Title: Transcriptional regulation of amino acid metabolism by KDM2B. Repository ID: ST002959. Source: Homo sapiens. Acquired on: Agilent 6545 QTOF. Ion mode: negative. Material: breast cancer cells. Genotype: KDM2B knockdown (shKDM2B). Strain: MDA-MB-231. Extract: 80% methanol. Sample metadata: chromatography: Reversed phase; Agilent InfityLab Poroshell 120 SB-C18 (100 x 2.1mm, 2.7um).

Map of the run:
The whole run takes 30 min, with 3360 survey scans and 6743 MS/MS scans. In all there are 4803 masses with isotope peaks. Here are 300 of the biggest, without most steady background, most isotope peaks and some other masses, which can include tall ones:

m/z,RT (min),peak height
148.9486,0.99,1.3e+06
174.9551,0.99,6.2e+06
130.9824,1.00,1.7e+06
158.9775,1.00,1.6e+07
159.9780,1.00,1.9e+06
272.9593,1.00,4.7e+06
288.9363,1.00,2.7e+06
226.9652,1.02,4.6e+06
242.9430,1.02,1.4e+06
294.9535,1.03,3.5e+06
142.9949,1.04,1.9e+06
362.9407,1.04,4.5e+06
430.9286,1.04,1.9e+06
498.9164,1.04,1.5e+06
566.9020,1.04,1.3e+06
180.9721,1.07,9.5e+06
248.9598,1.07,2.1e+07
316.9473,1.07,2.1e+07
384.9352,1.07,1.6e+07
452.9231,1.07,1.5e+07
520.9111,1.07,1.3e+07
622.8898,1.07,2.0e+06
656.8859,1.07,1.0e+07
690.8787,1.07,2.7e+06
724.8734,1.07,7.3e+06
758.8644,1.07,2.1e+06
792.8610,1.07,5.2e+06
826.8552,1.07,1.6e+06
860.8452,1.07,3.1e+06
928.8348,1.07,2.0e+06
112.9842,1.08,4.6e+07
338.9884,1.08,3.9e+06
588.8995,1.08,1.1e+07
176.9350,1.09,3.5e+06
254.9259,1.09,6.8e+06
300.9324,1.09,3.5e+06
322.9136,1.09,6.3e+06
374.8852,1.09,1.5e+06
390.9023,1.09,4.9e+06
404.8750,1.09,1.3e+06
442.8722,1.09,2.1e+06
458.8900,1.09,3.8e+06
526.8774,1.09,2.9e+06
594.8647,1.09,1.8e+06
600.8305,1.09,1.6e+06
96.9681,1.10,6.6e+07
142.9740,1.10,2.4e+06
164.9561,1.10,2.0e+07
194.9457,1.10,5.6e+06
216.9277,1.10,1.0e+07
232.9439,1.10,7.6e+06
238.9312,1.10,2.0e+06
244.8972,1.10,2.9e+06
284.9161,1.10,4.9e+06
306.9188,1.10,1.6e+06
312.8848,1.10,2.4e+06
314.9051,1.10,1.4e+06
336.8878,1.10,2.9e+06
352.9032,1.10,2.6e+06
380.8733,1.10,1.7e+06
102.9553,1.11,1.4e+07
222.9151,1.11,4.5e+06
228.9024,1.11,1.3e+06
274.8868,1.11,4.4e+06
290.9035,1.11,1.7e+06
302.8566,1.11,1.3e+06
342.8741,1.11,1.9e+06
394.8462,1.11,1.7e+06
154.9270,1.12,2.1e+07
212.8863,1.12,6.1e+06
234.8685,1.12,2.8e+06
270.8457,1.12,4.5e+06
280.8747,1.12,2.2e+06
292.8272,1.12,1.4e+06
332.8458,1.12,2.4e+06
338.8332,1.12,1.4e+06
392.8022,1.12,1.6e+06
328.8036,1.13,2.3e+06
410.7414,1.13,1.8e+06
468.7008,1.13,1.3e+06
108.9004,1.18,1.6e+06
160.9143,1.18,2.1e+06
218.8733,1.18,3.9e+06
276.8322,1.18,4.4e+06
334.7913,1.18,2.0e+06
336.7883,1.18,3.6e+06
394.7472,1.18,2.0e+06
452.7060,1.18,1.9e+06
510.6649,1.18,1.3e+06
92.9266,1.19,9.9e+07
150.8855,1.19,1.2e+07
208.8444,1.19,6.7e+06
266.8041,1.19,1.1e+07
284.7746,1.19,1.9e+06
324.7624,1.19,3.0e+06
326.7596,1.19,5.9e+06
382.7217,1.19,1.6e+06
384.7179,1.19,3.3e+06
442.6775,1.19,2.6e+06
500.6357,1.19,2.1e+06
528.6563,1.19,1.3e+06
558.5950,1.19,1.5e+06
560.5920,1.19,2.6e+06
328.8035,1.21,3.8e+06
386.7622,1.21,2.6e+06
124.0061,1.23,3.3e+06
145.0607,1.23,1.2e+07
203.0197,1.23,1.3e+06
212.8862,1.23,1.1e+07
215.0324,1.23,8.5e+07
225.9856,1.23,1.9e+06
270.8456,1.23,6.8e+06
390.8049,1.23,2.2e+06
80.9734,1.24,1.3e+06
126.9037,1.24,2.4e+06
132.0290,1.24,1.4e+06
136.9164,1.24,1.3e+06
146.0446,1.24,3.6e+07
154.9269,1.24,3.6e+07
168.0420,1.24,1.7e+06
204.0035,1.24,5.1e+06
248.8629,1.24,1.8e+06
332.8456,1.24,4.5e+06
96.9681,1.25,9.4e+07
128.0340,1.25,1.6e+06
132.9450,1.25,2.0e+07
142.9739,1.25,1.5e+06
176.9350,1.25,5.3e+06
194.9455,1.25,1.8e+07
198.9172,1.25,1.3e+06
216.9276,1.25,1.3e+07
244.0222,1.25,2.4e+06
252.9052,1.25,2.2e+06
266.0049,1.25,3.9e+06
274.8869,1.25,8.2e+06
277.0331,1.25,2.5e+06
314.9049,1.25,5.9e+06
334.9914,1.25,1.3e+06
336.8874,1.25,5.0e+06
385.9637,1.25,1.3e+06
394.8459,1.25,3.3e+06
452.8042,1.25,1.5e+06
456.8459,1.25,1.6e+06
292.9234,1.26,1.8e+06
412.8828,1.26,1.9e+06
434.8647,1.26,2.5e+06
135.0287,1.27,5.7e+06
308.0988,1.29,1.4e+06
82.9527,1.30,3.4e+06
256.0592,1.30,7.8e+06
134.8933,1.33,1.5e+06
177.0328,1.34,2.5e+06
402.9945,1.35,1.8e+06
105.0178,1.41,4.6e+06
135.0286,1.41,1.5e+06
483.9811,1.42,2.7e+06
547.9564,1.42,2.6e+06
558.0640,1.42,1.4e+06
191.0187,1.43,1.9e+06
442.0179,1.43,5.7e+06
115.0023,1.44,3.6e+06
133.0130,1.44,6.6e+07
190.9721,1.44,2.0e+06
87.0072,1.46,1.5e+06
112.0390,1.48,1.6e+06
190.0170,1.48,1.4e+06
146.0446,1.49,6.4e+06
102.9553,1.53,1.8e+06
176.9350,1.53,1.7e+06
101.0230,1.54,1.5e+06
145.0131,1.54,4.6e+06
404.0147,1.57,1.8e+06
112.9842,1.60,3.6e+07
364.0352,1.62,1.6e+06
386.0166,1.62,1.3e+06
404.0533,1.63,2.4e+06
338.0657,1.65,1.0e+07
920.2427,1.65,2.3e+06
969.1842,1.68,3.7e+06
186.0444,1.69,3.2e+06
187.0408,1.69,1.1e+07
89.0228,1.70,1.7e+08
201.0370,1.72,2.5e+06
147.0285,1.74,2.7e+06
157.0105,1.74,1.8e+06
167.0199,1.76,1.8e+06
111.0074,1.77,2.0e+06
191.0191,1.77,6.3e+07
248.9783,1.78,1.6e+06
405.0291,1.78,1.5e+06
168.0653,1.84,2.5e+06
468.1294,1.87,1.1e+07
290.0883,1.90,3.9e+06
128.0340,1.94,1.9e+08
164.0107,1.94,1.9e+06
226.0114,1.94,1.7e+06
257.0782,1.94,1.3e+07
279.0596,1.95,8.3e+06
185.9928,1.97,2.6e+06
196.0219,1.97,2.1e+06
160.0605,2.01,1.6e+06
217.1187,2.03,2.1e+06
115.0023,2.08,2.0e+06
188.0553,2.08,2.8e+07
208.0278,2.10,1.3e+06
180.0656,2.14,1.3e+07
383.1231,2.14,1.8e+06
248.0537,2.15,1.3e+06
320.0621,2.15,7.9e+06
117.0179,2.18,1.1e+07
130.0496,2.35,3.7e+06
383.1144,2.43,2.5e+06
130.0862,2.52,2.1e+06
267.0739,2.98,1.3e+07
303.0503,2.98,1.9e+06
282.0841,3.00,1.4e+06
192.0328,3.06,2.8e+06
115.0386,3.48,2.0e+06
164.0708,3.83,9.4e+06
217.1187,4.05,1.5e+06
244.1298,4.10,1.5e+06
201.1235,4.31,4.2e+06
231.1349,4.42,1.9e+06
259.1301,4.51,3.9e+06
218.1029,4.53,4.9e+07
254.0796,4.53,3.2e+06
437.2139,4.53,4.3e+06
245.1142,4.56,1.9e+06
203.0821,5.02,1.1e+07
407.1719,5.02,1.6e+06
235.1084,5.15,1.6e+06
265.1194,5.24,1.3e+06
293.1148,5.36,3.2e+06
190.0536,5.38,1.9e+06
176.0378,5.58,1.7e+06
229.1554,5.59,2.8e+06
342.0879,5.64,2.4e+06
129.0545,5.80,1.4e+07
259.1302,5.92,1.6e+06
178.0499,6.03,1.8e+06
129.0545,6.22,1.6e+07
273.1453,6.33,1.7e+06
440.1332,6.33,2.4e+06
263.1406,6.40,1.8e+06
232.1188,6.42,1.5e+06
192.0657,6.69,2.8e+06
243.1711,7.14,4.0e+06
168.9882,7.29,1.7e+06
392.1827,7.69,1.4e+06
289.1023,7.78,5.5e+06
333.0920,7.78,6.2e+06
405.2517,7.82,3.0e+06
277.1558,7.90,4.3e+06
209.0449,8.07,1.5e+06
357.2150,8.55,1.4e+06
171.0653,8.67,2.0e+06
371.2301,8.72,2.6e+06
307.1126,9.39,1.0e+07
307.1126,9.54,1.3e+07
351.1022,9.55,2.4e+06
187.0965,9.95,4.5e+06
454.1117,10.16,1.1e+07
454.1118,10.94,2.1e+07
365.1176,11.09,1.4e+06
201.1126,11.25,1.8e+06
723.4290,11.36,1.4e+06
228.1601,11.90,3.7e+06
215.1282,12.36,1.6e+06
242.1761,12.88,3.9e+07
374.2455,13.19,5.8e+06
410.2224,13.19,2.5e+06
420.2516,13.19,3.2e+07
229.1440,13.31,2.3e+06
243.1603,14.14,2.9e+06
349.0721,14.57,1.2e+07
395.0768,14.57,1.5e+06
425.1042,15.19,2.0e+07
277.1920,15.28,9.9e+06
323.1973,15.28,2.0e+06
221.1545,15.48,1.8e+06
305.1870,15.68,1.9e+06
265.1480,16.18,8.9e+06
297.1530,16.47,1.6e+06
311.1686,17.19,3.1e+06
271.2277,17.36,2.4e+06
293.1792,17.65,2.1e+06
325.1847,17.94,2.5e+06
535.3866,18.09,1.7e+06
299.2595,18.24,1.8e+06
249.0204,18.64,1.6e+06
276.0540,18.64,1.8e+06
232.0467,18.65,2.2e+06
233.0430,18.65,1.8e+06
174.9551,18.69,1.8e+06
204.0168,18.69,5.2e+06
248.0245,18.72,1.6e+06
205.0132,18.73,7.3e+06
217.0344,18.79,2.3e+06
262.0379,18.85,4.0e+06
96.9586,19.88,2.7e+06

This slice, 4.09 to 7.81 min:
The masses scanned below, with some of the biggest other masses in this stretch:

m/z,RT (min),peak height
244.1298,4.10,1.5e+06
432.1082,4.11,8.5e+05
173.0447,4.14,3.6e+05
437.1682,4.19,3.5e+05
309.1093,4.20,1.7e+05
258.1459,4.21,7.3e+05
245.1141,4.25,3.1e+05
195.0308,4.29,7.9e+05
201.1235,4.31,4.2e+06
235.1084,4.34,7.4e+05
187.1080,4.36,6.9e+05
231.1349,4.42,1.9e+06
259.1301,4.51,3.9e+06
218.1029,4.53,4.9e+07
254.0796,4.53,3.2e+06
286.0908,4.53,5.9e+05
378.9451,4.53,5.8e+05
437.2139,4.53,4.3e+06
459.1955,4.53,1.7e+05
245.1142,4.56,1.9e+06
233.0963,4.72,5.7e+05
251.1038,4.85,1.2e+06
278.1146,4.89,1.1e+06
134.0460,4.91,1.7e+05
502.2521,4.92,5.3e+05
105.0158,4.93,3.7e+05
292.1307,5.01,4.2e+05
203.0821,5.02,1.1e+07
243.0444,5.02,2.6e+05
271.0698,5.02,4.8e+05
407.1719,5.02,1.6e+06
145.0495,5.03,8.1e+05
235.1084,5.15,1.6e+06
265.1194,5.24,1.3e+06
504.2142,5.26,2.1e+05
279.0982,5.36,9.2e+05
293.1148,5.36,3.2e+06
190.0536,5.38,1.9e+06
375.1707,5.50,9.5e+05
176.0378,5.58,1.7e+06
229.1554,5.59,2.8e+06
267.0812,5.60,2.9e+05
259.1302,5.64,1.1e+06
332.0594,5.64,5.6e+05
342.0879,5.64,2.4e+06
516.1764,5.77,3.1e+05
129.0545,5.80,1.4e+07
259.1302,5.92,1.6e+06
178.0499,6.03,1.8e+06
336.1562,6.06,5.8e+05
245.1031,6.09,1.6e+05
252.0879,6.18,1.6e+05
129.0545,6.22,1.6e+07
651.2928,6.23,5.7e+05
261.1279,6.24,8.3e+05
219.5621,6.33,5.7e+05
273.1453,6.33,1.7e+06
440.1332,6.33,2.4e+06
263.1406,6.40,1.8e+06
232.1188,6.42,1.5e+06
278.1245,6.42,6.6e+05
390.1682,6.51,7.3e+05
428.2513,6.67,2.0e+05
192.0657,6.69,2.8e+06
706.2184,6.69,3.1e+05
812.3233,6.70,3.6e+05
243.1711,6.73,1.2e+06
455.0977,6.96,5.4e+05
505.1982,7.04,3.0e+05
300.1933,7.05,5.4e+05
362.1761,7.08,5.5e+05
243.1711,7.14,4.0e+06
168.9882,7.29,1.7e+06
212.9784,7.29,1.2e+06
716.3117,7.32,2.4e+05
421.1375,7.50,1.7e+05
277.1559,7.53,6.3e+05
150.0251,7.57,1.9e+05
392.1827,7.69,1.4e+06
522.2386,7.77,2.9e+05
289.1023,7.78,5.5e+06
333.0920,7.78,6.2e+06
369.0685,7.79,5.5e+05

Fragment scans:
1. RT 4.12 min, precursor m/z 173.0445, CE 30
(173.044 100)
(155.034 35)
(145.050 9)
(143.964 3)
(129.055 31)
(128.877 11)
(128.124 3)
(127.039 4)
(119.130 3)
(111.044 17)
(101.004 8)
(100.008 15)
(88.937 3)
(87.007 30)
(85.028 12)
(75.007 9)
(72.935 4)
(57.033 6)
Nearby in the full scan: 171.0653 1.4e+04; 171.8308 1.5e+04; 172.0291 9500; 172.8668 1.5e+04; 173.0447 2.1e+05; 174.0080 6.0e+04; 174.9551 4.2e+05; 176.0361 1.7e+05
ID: The ion is C7H9O5-. Estimated probability 0.92.
Fragment ions: 75.007: C2H3O3- (C5H6O2 lost) | 85.028: C4H5O2- (C3H4O3 lost) | 87.007: C3H3O3- (C4H6O2 lost) | 111.044: C6H7O2- (CH2O3 lost) | 127.039: C6H7O3- (CH2O2 lost) | 129.055: C6H9O3- (CO2 lost) | 145.050: C6H9O4- (CO lost) | 155.034: C7H7O4- (H2O lost) | 173.044: C7H9O5- (precursor)

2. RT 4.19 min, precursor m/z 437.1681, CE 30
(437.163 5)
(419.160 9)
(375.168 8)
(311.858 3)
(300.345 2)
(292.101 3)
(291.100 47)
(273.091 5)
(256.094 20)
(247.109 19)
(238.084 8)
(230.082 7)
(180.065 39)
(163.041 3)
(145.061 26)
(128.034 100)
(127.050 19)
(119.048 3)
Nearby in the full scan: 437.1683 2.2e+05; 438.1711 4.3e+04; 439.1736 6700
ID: The ion is C19H25N4O8-. Estimated probability 0.99.
Fragment ions: 127.050: C5H7N2O2- | 128.034: C5H6NO3- | 145.061: C5H9N2O3- | 180.065: C9H10NO3- | 247.109: C16H13N3-• | 291.100: C17H13N3O2-• | 437.163: C19H25N4O8- (precursor)

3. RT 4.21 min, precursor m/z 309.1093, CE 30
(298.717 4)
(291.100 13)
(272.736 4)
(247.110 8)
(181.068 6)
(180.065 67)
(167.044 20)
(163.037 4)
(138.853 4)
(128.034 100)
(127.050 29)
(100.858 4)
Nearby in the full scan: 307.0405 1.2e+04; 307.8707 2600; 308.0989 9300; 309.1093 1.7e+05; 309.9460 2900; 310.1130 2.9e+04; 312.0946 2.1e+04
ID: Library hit: Glutamyltyrosine; C14H18N2O6; [M-H]-; NC(CCC(O)=NC(Cc1ccc(O)cc1)C(=O)O)C(=O)O. Belongs to Organic acids and derivatives > Carboxylic acids and derivatives.
Fragment ions: 127.050: C5H7N2O2- | 128.034: C5H6NO3- | 167.044: C7H7N2O3- | 180.065: C9H10NO3-

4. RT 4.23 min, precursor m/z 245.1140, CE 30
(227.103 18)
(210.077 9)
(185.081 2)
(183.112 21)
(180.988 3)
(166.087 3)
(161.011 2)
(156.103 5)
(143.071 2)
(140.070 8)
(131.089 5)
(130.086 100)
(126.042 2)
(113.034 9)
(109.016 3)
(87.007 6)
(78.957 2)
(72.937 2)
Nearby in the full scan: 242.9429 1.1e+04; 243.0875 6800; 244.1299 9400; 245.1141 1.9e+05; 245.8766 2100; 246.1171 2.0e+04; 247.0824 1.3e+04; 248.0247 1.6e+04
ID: C10H17N2O5-; most likely C10H18N2O5 as [M-H]-. No structure assigned. Estimated probability 0.98. Likely class: Carboxylic acids and derivatives.
Fragment ions: 87.007: C3H3O3- | 113.034: C4H5N2O2- | 130.086: C6H12NO2- | 140.070: C7H10NO2- | 183.112: C9H15N2O2- (CH2O3 lost) | 227.103: C10H15N2O4- (H2O lost)
Candidates for C10H18N2O5 [M-H]-, with the chance of each: aspartylleucine, CC(C)CC(NC(=O)C(N)CC(=O)O)C(=O)O, p=0.16 | Asp-Ile, CCC(C)C(NC(=O)C(N)CC(=O)O)C(=O)O, p=0.14 | not listed, p=0.70

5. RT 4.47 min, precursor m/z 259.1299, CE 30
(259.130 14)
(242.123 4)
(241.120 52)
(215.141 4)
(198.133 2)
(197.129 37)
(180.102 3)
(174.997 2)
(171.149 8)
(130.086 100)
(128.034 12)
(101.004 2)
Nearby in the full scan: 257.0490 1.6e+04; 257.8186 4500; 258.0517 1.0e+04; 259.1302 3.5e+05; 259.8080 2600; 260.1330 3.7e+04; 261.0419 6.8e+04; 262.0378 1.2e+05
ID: C11H19N2O5-; most likely C11H20N2O5 as [M-H]-. No structure assigned. Estimated probability 1.00. Likely class: Carboxylic acids and derivatives.
Fragment ions: 128.034: C5H6NO3- | 130.086: C6H12NO2- | 171.149: C9H19N2O- (C2O4 lost) | 197.129: C10H17N2O2- (CH2O3 lost) | 259.130: C11H19N2O5- (precursor)
Candidates for C11H20N2O5 [M-H]-, with the chance of each: Glu-Leu, CC(C)CC(NC(=O)C(N)CCC(=O)O)C(=O)O, p=0.22 | glutamylisoleucine, CCC(C)C(NC(=O)C(N)CCC(=O)O)C(=O)O, p=0.11 | not listed, p=0.67

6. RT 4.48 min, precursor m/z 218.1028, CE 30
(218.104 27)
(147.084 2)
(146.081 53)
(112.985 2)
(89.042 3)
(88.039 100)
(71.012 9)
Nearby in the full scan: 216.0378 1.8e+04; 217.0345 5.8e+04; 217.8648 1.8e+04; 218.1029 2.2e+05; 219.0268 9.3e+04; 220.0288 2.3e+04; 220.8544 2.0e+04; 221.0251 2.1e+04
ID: pantothenic acid, CC(C)(CO)C(O)C(=O)NCCC(=O)O; C9H17NO5, [M-H]-. No standard was run. Estimated probability 0.97. Likely class: Organooxygen compounds.
Fragment ions: 88.039: C3H6NO2- | 146.081: C6H12NO3- (*NC(=O)C(O)C(C)(C)CO) | 218.104: C9H16NO5- (precursor)
Candidates for C9H17NO5 [M-H]-, with the chance of each: pantothenic acid, CC(C)(CO)C(O)C(=O)NCCC(=O)O, p=0.97 | not listed, p=0.03

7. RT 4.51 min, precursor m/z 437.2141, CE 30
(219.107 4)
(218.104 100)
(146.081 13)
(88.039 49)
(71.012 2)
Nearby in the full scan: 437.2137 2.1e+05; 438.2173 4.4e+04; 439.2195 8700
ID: Elutes with scan 6, and the two masses fit one molecule, C9H17NO5, as [M-H]- there and [2M-H]- here. That would make the ion C18H33N2O10-.
Fragment ions: 88.039: C3H6NO2- | 146.081: C6H12NO3- | 218.104: C12H14N2O2-•

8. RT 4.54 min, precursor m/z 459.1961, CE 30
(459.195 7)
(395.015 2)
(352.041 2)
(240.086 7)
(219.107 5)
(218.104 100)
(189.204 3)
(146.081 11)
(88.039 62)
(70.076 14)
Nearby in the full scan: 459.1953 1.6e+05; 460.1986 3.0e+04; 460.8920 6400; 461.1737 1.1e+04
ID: Appears at about the same time as scan 6, and together they fit one molecule, C9H17NO5, as [M-H]- there and [2M+Na-2H]- here. That would make the ion C18H32N2NaO10-.
Fragment ions: 88.039: C3H6NO2- | 146.081: C6H12NO3- | 218.104: C12H14N2O2-• | 240.086: C11H14NO5- | 459.195: C18H32N2NaO10- (precursor)

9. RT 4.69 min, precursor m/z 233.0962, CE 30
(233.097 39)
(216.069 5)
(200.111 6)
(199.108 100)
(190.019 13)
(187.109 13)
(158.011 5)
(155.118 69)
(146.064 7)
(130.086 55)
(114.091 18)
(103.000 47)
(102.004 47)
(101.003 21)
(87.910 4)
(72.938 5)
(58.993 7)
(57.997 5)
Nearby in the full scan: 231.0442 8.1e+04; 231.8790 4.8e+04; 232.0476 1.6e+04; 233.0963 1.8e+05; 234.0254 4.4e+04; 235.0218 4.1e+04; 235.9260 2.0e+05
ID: C9H17N2O3S-; most likely C9H18N2O3S as [M-H]-. No structure assigned. Estimated probability 0.98. Likely class: Carboxylic acids and derivatives.
Fragment ions: 114.091: C6H12NO- | 130.086: C6H12NO2- | 146.064: C6H12NOS- (C3H5NO2 lost) | 155.118: C8H15N2O- (CH2O2S lost) | 199.108: C9H15N2O3- (H2S lost) | 216.069: C9H14NO3S- (NH3 lost) | 233.097: C9H17N2O3S- (precursor)
Candidates for C9H18N2O3S [M-H]-, with the chance of each: Cysteinyl-Isoleucine, CCC(C)C(NC(=O)C(N)CS)C(=O)O, p=0.06 | Cys-Leu, CC(C)CC(NC(=O)C(N)CS)C(=O)O, p=0.04 | not listed, p=0.90

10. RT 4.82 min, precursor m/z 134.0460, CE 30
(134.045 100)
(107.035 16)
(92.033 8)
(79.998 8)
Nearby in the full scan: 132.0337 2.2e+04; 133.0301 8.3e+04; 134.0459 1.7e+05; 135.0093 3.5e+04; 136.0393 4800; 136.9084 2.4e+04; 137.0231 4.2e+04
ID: The ion is C4H8NO4-. Estimated probability 0.92.
Fragment ions: 107.035: C3H7O4- (HCN lost) | 134.045: C4H8NO4- (precursor)
Candidates for C4H9NO4 [M-H]-, with the chance of each: N-(2,2,2-trihydroxyethyl)acetamide, CC(=O)NCC(O)(O)O, p=0.06 | 1,3-dihydroxypropan-2-yl carbamate, NC(=O)OC(CO)CO, p=0.04 | not listed, p=0.90

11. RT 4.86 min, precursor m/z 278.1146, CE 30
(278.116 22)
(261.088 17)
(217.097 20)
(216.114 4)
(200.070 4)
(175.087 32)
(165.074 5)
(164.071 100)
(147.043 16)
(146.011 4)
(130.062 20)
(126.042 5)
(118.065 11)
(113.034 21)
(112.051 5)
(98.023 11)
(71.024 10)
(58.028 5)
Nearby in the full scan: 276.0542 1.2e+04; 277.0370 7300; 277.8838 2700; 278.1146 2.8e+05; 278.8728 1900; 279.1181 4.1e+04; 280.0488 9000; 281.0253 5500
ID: The ion is C13H16N3O4-. Estimated probability 1.00. Likely class: Carboxylic acids and derivatives.
Fragment ions: 71.024: C2H3N2O- | 112.051: C4H6N3O- | 113.034: C4H5N2O2- | 118.065: C8H8N- | 130.062: C4H8N3O2- | 147.043: C9H7O2- | 164.071: C9H10NO2- | 175.087: C10H11N2O- | 200.070: C12H10NO2- (CH6N2O2 lost) | 217.097: C12H13N2O2- (CH3NO2 lost) | 278.116: C13H16N3O4- (precursor)

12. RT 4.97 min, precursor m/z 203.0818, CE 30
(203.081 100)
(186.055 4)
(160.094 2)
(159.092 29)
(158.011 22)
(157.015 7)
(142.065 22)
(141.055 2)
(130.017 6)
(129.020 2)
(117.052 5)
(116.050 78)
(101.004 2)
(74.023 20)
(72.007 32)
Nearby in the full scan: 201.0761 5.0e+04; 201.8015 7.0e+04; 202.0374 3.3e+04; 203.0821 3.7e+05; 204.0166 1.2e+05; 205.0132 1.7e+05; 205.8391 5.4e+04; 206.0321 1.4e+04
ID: Level 2: Tryptophan | C11H12N2O2 | [M-H]- | c1cccc2[nH]cc(CC(N)C(=O)O)c12. Belongs to Organoheterocyclic compounds > Indoles and derivatives.
Fragment ions: 74.023: C2H4NO2- glycinate | 116.050: C8H6N- (*c1c[nH]c2ccccc12) | 142.065: C10H8N- (CH3NO2 lost) | 159.092: C10H11N2- (CO2 lost) | 186.055: C11H8NO2- (NH3 lost) | 203.081: C11H11N2O2- (precursor)

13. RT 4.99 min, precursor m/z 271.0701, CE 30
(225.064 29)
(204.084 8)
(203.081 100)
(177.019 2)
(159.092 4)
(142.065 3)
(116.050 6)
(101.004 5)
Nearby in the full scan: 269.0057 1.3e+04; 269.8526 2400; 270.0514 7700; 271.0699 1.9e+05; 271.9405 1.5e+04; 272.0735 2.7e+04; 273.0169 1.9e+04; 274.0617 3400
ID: Appears at about the same time as scan 12, and together they fit one molecule, C11H12N2O2, as [M-H]- there and [M-H+HCOONa]- here. So this ion is probably C12H12N2NaO4-.
Fragment ions: 116.050: C8H6N- | 203.081: C11H11N2O2- (CHNaO2 lost)

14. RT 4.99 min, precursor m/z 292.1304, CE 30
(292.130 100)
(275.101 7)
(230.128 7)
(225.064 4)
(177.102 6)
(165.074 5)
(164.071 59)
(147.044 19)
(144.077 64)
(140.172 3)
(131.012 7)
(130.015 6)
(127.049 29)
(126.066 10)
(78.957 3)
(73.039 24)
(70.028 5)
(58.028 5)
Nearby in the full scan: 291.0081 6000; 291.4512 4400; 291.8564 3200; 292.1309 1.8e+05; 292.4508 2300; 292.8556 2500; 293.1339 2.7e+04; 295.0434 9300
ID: The ion is C14H18N3O4-. Estimated probability 1.00. Likely class: Carboxylic acids and derivatives.
Fragment ions: 126.066: C5H8N3O- | 127.049: C5H7N2O2- | 144.077: C5H10N3O2- | 147.044: C9H7O2- | 164.071: C9H10NO2- | 177.102: C10H13N2O- | 225.064: C13H9N2O2- | 230.128: C13H16N3O- (CH2O3 lost) | 292.130: C14H18N3O4- (precursor)

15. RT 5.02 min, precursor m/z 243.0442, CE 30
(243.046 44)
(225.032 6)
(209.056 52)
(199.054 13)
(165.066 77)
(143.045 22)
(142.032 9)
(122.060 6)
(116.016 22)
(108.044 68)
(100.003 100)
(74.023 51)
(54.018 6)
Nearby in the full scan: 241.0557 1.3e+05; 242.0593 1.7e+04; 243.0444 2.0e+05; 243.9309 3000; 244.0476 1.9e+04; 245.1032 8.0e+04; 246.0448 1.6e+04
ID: C9H11N2O4S-; most likely C9H12N2O4S as [M-H]-. No structure assigned. Estimated probability 0.72. Likely class: Carboxylic acids and derivatives.
Fragment ions: 74.023: C2H4NO2- | 100.003: C3H2NO3- | 108.044: C6H6NO- | 116.016: C4H6NOS- | 122.060: C7H8NO- | 142.032: C6H8NOS- | 143.045: C5H7N2O3- (C4H4OS lost) | 165.066: C8H9N2O2- (CH2O2S lost) | 209.056: C9H9N2O4- (H2S lost) | 225.032: C9H9N2O3S- (H2O lost)
Candidates for C9H12N2O4S [M-H]-, with the chance of each: O=C(O)CNC(=O)C1CSC2CCC(=O)N21 (in silico), p=0.20 | not listed, p=0.80

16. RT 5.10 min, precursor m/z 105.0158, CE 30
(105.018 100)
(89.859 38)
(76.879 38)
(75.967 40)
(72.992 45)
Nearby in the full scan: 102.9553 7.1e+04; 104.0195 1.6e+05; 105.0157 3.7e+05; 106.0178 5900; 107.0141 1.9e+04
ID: Likely inorganic or metal-containing ion. Estimated probability 0.65.

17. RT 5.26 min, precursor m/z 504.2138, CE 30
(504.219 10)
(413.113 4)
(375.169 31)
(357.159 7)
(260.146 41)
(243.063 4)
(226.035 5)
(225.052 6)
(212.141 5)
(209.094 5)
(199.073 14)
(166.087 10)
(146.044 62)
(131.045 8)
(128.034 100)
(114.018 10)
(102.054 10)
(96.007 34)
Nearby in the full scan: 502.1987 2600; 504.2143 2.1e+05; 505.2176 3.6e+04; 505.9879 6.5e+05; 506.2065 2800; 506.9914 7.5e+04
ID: Mass differences fit C5H7NO3 to 375.169.

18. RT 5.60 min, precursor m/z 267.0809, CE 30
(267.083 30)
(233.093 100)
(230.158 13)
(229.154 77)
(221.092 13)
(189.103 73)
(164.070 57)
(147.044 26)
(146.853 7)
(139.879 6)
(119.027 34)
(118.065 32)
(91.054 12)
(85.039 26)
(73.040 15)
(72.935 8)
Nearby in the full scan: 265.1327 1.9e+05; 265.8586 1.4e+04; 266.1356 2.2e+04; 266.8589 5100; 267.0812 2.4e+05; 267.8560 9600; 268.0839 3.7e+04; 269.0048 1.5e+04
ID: The ion is C12H15N2O3S-. Estimated probability 1.00. Likely class: Carboxylic acids and derivatives.
Fragment ions: 73.040: C2H5N2O- | 85.039: C3H5N2O- | 91.054: C7H7- | 118.065: C8H8N- | 119.027: C3H7N2OS- | 147.044: C9H7O2- | 164.070: C9H10NO2- | 189.103: C11H13N2O- (CH2O2S lost) | 221.092: C11H13N2O3- (CH2S lost)

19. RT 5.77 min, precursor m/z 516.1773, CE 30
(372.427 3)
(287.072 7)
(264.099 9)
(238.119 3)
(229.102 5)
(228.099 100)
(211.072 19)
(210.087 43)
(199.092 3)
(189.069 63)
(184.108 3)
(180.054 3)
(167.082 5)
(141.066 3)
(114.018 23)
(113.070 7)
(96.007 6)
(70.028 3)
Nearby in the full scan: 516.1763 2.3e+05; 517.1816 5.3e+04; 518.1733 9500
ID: C20H30N5O9S-; most likely C20H31N5O9S as [M-H]-. No structure assigned. Estimated probability 0.81.
Fragment ions: 113.070: C5H9N2O- | 114.018: C4H4NO3- | 167.082: C8H11N2O2- | 189.069: C7H13N2O2S- | 210.087: C9H12N3O3- | 211.072: C9H11N2O4- | 228.099: C11H16O5-• | 287.072: C16H15O3S-
Candidates for C20H31N5O9S [M-H]-, with the chance of each: CSCCC(NC(C)=O)C(=O)NC(CC(=O)O)C(=O)N1CCCC1C(=O)NC(CC(N)=O)C(=O)O (in silico), p=0.14 | not listed, p=0.86

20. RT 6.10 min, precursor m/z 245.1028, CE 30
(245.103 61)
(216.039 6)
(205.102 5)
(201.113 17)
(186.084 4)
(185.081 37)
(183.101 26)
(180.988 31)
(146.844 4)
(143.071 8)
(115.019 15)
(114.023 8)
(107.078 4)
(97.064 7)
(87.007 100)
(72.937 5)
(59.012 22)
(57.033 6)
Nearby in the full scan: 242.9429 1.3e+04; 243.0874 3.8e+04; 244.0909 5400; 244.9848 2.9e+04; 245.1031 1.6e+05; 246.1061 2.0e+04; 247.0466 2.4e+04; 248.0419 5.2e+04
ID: Mass differences fit C2H4O2 to 185.081.

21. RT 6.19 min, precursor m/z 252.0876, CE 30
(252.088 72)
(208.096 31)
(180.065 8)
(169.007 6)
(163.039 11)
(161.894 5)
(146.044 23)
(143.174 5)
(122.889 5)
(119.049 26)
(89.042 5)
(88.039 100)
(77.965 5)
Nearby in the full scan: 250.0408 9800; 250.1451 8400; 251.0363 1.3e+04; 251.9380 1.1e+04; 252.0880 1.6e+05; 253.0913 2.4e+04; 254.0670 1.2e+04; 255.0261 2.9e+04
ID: Mass differences fit CO2 to 208.096.

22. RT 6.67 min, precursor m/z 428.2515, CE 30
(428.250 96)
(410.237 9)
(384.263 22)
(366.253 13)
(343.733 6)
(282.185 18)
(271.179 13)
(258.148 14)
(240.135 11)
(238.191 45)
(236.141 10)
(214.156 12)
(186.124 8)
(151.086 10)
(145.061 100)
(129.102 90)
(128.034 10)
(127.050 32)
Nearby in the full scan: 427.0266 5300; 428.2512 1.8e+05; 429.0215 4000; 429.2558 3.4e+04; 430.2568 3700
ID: No confident match or formula.

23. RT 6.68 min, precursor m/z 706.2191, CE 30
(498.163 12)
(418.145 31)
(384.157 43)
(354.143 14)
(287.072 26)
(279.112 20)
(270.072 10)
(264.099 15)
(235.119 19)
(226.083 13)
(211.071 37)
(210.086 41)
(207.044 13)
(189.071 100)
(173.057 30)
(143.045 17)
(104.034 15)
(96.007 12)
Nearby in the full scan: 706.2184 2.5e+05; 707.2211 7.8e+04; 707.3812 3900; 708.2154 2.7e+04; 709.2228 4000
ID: No confident match or formula.

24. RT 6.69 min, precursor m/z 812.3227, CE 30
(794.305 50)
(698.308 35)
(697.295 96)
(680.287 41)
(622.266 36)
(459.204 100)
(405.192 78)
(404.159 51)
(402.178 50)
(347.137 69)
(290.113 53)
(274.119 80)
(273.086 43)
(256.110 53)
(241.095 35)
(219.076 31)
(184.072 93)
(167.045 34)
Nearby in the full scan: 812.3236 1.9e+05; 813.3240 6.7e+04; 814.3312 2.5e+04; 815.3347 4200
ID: Mass differences fit H2O to 794.305.

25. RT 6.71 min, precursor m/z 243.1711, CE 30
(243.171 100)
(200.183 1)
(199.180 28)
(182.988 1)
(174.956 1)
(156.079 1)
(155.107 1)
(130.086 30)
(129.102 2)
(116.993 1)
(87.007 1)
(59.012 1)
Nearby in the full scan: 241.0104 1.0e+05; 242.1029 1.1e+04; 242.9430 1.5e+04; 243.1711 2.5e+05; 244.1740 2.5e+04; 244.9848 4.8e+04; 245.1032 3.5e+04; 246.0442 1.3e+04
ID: C12H23N2O3-; most likely C12H24N2O3 as [M-H]-. No structure assigned. Estimated probability 0.98. Likely class: Carboxylic acids and derivatives.
Fragment ions: 87.007: C3H3O3- | 129.102: C6H13N2O- | 130.086: C6H12NO2- | 155.107: C9H15O2- (C3H8N2O lost) | 199.180: C11H23N2O- (CO2 lost) | 243.171: C12H23N2O3- (precursor)

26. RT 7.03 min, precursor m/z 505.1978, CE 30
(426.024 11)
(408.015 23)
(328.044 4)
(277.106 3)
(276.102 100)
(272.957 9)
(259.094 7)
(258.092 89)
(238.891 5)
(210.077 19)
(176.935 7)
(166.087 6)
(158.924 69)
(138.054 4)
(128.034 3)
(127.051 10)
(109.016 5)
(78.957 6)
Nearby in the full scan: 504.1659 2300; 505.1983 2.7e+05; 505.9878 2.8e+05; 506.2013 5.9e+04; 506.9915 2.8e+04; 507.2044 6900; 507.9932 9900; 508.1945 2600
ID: Unknown. The spectrum may be mixed.

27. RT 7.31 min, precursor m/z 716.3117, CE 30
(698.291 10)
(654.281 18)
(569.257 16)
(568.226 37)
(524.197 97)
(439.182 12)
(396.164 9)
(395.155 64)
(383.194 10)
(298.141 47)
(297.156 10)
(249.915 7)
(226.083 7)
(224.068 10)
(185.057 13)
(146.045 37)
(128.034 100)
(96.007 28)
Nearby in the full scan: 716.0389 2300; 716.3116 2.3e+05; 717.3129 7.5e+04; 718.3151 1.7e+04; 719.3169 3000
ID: Unknown.

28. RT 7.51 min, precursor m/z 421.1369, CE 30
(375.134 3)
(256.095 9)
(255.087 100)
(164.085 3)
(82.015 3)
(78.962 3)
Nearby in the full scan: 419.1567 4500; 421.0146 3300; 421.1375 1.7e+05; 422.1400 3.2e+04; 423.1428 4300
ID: [M+HCOO]- of C17H20N4O6, probably Riboflavin, Cc1cc2nc3c(=O)[nH]c(=O)nc-3n(CC(O)C(O)C(O)CO)c2cc1C. Estimated probability 0.87. Likely class: Pteridines and derivatives. This scan alone may not settle the call.
Fragment ions: 255.087: C13H11N4O2- (*Cn1c2nc(=O)[nH]c(=O)c-2nc2cc(C)c(C)cc21)
Candidates for C17H20N4O6 [M+HCOO]-, with the chance of each: Riboflavin, Cc1cc2nc3c(=O)[nH]c(=O)nc-3n(CC(O)C(O)C(O)CO)c2cc1C, p=0.87 | not listed, p=0.13

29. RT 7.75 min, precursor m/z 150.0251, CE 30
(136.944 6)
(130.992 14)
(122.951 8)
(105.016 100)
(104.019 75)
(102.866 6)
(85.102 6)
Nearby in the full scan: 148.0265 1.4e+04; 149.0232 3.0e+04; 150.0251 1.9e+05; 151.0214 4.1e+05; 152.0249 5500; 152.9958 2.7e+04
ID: Mass differences fit CH2O2 to 104.019.

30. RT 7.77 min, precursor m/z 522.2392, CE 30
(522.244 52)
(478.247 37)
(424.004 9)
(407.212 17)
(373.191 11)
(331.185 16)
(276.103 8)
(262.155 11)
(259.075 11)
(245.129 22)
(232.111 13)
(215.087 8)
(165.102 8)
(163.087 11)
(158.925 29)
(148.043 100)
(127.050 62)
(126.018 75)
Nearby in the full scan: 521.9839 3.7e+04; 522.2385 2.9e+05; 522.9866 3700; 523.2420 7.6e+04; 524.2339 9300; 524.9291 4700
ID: Mass differences fit CO2 to 478.247.

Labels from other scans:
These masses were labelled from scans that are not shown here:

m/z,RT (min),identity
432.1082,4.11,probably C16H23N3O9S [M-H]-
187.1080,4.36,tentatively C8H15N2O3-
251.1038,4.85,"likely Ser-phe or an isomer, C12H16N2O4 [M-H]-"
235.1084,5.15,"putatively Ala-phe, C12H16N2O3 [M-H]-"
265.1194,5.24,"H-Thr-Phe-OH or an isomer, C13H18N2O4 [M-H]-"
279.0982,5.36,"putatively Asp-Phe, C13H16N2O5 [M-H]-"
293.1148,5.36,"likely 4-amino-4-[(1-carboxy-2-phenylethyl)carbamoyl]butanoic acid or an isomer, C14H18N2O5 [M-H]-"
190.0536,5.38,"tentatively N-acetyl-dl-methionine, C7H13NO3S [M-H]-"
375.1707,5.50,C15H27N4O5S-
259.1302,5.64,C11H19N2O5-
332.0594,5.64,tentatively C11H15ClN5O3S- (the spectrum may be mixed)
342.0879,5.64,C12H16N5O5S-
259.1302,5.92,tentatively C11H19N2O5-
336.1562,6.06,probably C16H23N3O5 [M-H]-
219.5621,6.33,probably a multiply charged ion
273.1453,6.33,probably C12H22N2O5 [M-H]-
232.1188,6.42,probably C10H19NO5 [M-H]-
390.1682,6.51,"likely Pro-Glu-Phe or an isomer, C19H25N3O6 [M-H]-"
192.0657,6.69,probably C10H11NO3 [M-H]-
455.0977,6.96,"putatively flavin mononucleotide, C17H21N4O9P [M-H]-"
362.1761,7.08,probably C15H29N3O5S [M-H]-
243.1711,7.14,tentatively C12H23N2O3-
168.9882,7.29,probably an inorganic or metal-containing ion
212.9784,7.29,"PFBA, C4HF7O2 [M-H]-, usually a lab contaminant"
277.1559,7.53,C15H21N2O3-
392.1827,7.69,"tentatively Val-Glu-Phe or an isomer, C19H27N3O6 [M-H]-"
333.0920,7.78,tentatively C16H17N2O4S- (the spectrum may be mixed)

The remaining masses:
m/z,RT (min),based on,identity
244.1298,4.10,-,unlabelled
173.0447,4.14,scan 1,C7H9O5-
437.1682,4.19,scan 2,C19H25N4O8-
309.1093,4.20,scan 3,"putatively Glutamyltyrosine, C14H18N2O6 [M-H]-"
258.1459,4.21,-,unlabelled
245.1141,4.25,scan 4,probably C10H18N2O5 [M-H]-
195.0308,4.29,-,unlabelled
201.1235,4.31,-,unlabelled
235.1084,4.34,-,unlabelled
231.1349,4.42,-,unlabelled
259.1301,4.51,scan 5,probably C11H20N2O5 [M-H]-
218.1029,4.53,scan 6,"pantothenic acid, C9H17NO5 [M-H]-"
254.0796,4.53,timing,probably [M+Cl]- of the molecule that gives 218.1029 (pantothenic acid)
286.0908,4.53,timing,probably [M-H+HCOONa]- of the molecule that gives 218.1029 (pantothenic acid)
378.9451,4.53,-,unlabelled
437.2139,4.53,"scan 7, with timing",probably [2M-H]- of the molecule that gives 218.1029 (pantothenic acid)
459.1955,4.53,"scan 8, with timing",probably [2M+Na-2H]- of the molecule that gives 218.1029 (pantothenic acid)
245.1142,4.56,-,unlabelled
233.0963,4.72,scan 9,probably C9H18N2O3S [M-H]-
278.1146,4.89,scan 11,C13H16N3O4-
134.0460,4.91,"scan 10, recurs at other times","C4H8NO4- (perhaps background, or a peak's tail)"
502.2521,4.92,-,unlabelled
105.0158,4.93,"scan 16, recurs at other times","probably an inorganic or metal-containing ion (perhaps background, or a peak's tail)"
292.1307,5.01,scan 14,C14H18N3O4-
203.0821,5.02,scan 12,"putatively Tryptophan, C11H12N2O2 [M-H]-"
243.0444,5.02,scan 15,probably C9H12N2O4S [M-H]-
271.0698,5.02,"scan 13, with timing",probably [M-H+HCOONa]- of the molecule that gives 203.0821 (putatively Tryptophan)
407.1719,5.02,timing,probably [2M-H]- of the molecule that gives 203.0821 (putatively Tryptophan)
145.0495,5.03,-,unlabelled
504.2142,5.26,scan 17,unlabelled
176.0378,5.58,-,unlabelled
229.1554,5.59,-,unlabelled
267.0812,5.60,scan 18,C12H15N2O3S-
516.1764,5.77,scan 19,probably C20H31N5O9S [M-H]-
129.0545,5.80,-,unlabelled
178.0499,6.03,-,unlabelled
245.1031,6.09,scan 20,unlabelled
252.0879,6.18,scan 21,unlabelled
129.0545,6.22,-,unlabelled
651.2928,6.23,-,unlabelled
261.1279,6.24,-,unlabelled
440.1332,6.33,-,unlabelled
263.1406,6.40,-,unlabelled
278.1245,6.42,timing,probably [M+HCOO]- of the molecule that gives 232.1188 (C10H19NO5)
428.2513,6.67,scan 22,unlabelled
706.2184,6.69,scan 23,unlabelled
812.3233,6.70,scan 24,unlabelled
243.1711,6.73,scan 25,probably C12H24N2O3 [M-H]-
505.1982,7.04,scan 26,unlabelled
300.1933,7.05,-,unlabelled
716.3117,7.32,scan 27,unlabelled
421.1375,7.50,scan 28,"likely Riboflavin, C17H20N4O6 [M+HCOO]-"
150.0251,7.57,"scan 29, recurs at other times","unlabelled (perhaps background, or a peak's tail)"
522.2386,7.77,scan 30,unlabelled
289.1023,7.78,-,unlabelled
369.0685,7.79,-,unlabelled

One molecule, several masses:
- At 4.53 min, 5 masses probably come from one molecule, pantothenic acid (C9H17NO5): 218.1029 [M-H]-, 254.0796 [M+Cl]-, 286.0908 [M-H+HCOONa]-, 437.2139 [2M-H]- and 459.1955 [2M+Na-2H]-.
- At 5.02 min, 3 masses probably come from one molecule, putatively Tryptophan (C11H12N2O2): 203.0821 [M-H]-, 271.0698 [M-H+HCOONa]- and 407.1719 [2M-H]-.
- At 6.42 min, 2 masses probably come from one molecule, C10H19NO5: 232.1188 [M-H]- and 278.1245 [M+HCOO]-.